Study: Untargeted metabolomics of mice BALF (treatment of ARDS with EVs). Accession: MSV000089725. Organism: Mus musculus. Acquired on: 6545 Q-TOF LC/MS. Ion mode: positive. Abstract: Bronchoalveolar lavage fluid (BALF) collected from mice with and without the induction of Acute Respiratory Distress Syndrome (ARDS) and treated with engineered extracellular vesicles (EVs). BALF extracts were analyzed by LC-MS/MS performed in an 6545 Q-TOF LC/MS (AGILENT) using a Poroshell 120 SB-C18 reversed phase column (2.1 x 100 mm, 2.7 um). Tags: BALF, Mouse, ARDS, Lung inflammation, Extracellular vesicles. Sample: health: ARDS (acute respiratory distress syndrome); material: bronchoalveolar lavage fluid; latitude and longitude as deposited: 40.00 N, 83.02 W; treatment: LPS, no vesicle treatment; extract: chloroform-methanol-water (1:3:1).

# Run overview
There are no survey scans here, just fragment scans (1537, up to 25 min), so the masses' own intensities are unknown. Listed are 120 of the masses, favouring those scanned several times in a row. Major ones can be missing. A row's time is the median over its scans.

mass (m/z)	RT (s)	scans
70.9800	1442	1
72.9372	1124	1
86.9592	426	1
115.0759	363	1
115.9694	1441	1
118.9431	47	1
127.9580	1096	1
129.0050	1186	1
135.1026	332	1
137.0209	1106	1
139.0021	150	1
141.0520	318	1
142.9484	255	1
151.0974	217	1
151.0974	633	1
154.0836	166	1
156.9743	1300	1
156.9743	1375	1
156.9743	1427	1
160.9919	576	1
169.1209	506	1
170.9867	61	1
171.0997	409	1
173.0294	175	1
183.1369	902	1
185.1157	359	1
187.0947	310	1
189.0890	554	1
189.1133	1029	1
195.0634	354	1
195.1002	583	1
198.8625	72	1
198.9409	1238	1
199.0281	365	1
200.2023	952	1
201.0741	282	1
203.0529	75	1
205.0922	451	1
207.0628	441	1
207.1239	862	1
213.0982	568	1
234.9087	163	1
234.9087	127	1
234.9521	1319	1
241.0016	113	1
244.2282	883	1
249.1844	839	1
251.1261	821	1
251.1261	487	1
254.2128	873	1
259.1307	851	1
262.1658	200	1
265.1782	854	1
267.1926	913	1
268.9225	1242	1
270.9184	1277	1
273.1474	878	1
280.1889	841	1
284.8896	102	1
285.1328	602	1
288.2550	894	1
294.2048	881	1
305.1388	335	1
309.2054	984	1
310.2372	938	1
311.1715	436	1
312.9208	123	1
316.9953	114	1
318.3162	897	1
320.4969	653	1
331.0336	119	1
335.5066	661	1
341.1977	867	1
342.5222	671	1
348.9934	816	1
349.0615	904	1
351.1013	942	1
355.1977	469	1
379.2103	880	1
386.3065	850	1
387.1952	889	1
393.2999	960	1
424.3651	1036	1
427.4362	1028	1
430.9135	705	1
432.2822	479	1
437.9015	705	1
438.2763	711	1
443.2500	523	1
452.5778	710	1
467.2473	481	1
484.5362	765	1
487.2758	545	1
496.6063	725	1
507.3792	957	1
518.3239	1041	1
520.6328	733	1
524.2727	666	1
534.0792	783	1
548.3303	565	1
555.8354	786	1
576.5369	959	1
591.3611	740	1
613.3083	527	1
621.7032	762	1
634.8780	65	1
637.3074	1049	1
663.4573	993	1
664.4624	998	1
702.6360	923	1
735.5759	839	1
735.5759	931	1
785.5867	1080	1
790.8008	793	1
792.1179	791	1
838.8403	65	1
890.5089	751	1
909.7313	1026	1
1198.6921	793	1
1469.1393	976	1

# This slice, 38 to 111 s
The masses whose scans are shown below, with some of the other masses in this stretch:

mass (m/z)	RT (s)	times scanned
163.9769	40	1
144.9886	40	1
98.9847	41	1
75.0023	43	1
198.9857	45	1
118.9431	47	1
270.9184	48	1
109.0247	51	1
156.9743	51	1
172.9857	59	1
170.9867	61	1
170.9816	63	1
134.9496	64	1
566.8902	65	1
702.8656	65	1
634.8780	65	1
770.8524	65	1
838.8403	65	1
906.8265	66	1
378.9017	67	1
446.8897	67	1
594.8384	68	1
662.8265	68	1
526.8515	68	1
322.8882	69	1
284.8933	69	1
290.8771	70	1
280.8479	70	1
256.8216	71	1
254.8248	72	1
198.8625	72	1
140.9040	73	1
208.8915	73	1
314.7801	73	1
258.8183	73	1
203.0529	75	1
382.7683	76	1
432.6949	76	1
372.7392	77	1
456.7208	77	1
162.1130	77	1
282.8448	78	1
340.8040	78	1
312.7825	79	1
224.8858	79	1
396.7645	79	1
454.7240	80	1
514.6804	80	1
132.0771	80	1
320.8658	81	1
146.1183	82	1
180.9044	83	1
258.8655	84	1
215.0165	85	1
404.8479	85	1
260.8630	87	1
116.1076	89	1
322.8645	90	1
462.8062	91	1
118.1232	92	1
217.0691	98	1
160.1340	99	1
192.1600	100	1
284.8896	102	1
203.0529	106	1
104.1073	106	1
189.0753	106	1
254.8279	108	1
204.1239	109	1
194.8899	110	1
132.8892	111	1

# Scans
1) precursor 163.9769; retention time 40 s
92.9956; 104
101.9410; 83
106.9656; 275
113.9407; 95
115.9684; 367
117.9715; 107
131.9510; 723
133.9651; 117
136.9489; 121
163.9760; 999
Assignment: Reads as inorganic or metal-containing ion. (p = 0.80)

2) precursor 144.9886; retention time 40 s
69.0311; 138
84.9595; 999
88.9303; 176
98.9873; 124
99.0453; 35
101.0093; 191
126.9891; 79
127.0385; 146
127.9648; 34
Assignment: Reads as inorganic or metal-containing ion. (p = 0.80)

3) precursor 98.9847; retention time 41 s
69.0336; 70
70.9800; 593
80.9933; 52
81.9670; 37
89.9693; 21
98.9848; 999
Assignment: Reads as inorganic or metal-containing ion. This scan alone may not settle the call. (p = 0.75)

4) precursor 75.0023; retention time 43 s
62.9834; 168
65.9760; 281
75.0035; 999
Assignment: Reads as inorganic or metal-containing ion. This scan alone may not settle the call. (p = 0.72)

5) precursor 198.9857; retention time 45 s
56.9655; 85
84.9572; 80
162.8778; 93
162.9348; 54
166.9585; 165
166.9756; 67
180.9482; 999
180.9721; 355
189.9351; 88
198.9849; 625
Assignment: Reads as inorganic or metal-containing ion. (p = 0.80)

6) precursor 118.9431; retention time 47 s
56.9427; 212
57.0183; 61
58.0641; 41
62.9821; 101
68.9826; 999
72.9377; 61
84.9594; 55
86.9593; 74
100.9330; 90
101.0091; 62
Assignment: Reads as inorganic or metal-containing ion. (p = 0.80)

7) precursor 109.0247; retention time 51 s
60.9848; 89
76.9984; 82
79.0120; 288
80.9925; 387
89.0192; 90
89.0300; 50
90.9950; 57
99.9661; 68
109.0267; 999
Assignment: Neutral losses: HF to 89.0192, C2H4 to 80.9925, CH4O to 76.9984.

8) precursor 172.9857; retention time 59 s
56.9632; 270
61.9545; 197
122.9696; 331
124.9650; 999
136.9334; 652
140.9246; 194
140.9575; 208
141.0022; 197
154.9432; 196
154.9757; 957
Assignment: Reads as inorganic or metal-containing ion. This scan alone may not settle the call. (p = 0.78)

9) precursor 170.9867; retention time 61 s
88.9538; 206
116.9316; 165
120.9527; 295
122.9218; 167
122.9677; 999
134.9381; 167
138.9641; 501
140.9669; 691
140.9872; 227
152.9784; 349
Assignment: Reads as inorganic or metal-containing ion. (p = 0.80)

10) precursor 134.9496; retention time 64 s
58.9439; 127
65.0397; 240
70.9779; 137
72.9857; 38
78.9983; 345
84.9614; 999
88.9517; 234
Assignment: Reads as inorganic or metal-containing ion. (p = 0.80)

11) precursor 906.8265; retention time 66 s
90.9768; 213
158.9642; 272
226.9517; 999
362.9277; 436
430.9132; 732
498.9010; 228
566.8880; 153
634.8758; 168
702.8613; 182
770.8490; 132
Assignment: Reads as salt cluster ion. (p = 0.90)

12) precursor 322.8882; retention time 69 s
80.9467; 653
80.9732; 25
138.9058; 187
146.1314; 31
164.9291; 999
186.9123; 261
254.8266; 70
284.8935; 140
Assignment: Reads as inorganic or metal-containing ion. (p = 0.80)

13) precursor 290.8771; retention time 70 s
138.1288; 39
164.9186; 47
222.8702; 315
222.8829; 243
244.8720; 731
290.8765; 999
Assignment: Reads as inorganic or metal-containing ion. This scan alone may not settle the call. (p = 0.78)

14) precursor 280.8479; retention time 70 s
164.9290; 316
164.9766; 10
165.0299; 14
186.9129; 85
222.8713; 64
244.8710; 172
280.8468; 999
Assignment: Reads as inorganic or metal-containing ion. (p = 0.80)

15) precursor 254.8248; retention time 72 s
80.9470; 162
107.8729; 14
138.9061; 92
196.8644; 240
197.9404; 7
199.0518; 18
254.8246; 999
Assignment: Probably not a sample metabolite as such: salt cluster ion, Cl4Na5+. (p = 0.97)

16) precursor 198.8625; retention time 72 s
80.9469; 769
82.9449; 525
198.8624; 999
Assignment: Reads as inorganic or metal-containing ion. (p = 0.80)

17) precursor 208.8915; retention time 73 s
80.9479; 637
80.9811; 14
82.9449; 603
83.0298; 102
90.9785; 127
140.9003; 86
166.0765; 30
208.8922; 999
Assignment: Reads as inorganic or metal-containing ion. (p = 0.80)

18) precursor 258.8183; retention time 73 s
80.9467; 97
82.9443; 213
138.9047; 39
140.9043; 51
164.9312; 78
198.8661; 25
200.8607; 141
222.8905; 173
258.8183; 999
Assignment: Reads as inorganic or metal-containing ion. (p = 0.80)

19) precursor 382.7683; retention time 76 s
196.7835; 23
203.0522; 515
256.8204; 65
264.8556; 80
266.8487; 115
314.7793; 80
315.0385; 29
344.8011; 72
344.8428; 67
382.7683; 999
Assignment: Reads as inorganic or metal-containing ion. This scan alone may not settle the call. (p = 0.77)

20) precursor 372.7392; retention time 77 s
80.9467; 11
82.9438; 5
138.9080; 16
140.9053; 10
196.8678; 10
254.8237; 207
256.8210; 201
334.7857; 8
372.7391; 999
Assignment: Reads as inorganic or metal-containing ion. (p = 0.80)

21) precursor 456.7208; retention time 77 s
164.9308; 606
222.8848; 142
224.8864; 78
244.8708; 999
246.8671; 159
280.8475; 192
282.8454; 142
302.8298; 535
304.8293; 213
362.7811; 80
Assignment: Reads as inorganic or metal-containing ion. (p = 0.80)

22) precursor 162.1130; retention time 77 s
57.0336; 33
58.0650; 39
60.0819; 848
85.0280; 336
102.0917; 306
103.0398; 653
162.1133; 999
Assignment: The ion is C7H16NO3+. (p = 1.00). Class: Organonitrogen compounds.
Peak formulas, by exact mass: m/z 58.0650 C3H8N+; m/z 60.0819 C3H10N+; m/z 85.0280 C4H5O2+; m/z 102.0917 C5H12NO+ (C2H4O2 lost); m/z 103.0398 C4H7O3+ (C3H9N lost); m/z 162.1133 precursor

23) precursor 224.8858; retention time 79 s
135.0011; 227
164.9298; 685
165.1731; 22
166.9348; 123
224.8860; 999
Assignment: Reads as inorganic or metal-containing ion. (p = 0.80)

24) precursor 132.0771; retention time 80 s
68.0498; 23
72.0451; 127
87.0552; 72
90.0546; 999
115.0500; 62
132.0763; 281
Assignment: Ion C4H10N3O2+, likely [M+H]+ of C4H9N3O2; structure open. (p = 0.88). Class: Carboxylic acids and derivatives.
Candidates for C4H9N3O2 [M+H]+, with the chance of each: Creatine, CN(CC(=O)O)C(=N)N (14%); none of these (86%)
Peak formulas, by exact mass: m/z 72.0451 C3H6NO+ (CH4N2O lost); m/z 87.0552 C3H7N2O+ (CH3NO lost); m/z 90.0546 C3H8NO2+ (CH2N2 lost); m/z 115.0500 C4H7N2O2+ (NH3 lost); m/z 132.0763 precursor

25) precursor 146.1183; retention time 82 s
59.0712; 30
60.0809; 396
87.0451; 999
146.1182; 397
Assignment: The ion is C7H16NO2+. (p = 1.00).
Peak formulas, by exact mass: m/z 60.0809 C3H10N+ (C4H6O2 lost); m/z 87.0451 C4H7O2+ (C3H9N lost); m/z 146.1182 precursor

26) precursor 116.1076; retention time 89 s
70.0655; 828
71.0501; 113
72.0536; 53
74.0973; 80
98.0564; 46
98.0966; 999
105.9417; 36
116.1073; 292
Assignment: The ion is C6H14NO+. (p = 1.00).
Peak formulas, by exact mass: m/z 70.0655 C4H8N+ (C2H6O lost); m/z 71.0501 C4H7O+ (C2H7N lost); m/z 74.0973 C4H12N+ (C2H2O lost); m/z 98.0966 C6H12N+ (H2O lost); m/z 116.1073 precursor

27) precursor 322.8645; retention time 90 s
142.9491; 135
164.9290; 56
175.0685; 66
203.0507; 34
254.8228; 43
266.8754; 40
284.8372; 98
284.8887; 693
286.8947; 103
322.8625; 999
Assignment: Reads as inorganic or metal-containing ion. (p = 0.80)

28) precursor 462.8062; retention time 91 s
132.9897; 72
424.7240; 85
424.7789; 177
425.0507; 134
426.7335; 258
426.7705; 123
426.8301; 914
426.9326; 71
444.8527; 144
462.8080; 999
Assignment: Reads as inorganic or metal-containing ion. This scan alone may not settle the call. (p = 0.67)

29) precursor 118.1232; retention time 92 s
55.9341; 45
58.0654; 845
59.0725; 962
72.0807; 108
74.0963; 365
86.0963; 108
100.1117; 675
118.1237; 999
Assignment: Likely N,N-Diethylethanolamine, CCN(CC)CCO (C6H15NO, [M+H]+). (p = 0.85). Class: Organonitrogen compounds.
Candidates for C6H15NO [M+H]+, with the chance of each: N,N-Diethylethanolamine, CCN(CC)CCO (85%); none of these (15%)
Peak formulas, by exact mass: m/z 58.0654 C3H8N+ (C3H8O lost); m/z 72.0807 C4H10N+ (C2H6O lost); m/z 74.0963 C4H12N+ (C2H4O lost); m/z 86.0963 C5H12N+ (CH4O lost); m/z 100.1117 C6H14N+ (H2O lost); m/z 118.1237 precursor

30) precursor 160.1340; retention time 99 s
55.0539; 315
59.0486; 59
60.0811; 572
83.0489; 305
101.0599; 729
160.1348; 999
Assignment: The ion is C8H18NO2+. (p = 1.00).
Peak formulas, by exact mass: m/z 55.0539 C4H7+; m/z 59.0486 C3H7O+; m/z 60.0811 C3H10N+; m/z 83.0489 C5H7O+; m/z 101.0599 C5H9O2+ (C3H9N lost); m/z 160.1348 precursor

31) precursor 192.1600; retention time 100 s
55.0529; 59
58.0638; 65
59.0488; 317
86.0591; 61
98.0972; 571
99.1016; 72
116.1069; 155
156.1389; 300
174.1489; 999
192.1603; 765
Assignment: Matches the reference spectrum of Triisopropanolamine. Formula C9H21NO3, ion [M+H]+, structure CC(O)CN(CC(C)O)CC(C)O.
Peak formulas, by exact mass: m/z 59.0488 C3H7O+; m/z 98.0972 C6H12N+; m/z 116.1069 C6H14NO+ (C3H8O2 lost); m/z 156.1389 C9H18NO+ (2 H2O lost); m/z 174.1489 C9H20NO2+ (H2O lost); m/z 192.1603 precursor

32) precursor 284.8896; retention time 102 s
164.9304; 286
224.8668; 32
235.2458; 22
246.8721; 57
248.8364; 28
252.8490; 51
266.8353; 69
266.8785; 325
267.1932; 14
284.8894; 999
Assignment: Reads as inorganic or metal-containing ion. (p = 0.80)

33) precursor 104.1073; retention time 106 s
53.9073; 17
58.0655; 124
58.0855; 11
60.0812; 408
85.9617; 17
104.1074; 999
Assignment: The ion is C5H14NO+. (p = 1.00). Class: Organonitrogen compounds.
Peak formulas, by exact mass: m/z 58.0655 C3H8N+ (C2H6O lost); m/z 60.0812 C3H10N+ (C2H4O lost); m/z 104.1074 precursor

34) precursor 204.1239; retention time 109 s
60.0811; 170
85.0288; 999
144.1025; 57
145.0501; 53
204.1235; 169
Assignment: The ion is C9H18NO4+. (p = 1.00). Class: Carboxylic acids and derivatives.
Peak formulas, by exact mass: m/z 60.0811 C3H10N+; m/z 85.0288 C4H5O2+; m/z 144.1025 C7H14NO2+ (C2H4O2 lost); m/z 145.0501 C6H9O4+ (C3H9N lost); m/z 204.1235 precursor

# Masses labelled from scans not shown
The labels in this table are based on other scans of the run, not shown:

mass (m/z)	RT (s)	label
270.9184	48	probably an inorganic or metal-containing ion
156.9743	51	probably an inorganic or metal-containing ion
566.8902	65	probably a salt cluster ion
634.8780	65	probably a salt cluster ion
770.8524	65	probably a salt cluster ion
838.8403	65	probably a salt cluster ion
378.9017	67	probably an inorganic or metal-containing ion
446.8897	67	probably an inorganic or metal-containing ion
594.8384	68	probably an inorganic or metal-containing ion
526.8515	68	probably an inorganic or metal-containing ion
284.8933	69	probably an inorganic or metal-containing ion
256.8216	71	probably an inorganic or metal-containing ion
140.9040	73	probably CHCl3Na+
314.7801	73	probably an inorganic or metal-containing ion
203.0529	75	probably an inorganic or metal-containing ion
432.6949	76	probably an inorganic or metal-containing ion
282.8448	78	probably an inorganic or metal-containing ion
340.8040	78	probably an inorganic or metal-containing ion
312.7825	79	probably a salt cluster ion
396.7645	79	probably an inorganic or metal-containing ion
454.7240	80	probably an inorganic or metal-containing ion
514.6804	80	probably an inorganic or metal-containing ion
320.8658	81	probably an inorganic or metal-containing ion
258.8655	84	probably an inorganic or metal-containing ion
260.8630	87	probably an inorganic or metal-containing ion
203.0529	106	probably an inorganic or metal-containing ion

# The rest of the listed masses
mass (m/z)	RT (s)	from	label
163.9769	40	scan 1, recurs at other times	probably an inorganic or metal-containing ion (perhaps background, or a peak's tail)
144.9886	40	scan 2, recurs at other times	probably an inorganic or metal-containing ion (perhaps background, or a peak's tail)
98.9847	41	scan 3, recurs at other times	probably an inorganic or metal-containing ion (perhaps background, or a peak's tail)
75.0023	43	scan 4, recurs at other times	probably an inorganic or metal-containing ion (perhaps background, or a peak's tail)
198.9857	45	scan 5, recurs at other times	probably an inorganic or metal-containing ion (perhaps background, or a peak's tail)
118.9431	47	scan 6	probably an inorganic or metal-containing ion
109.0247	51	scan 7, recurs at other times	unlabelled (perhaps background, or a peak's tail)
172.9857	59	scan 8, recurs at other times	probably an inorganic or metal-containing ion (perhaps background, or a peak's tail)
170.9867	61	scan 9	probably an inorganic or metal-containing ion
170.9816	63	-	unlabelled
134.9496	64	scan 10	probably an inorganic or metal-containing ion
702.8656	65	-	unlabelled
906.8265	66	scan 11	probably a salt cluster ion
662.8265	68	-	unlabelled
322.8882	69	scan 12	probably an inorganic or metal-containing ion
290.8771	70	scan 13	probably an inorganic or metal-containing ion
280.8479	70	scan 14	probably an inorganic or metal-containing ion
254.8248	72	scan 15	probably a salt cluster ion
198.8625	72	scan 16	probably an inorganic or metal-containing ion
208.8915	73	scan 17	probably an inorganic or metal-containing ion
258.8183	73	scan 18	probably an inorganic or metal-containing ion
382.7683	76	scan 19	probably an inorganic or metal-containing ion
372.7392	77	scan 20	probably an inorganic or metal-containing ion
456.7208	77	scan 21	probably an inorganic or metal-containing ion
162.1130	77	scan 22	C7H16NO3+
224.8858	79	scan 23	probably an inorganic or metal-containing ion
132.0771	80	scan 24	probably C4H9N3O2 [M+H]+
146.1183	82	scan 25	C7H16NO2+
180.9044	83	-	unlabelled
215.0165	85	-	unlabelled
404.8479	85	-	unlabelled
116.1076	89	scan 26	C6H14NO+
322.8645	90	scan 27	probably an inorganic or metal-containing ion
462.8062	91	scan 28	probably an inorganic or metal-containing ion
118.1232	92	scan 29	likely N,N-Diethylethanolamine, C6H15NO [M+H]+, usually a lab contaminant
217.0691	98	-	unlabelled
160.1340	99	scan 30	C8H18NO2+
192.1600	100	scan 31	putatively Triisopropanolamine, C9H21NO3 [M+H]+, usually a lab contaminant
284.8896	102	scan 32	probably an inorganic or metal-containing ion
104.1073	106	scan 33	C5H14NO+
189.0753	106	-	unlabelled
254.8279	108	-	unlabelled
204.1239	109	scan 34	C9H18NO4+
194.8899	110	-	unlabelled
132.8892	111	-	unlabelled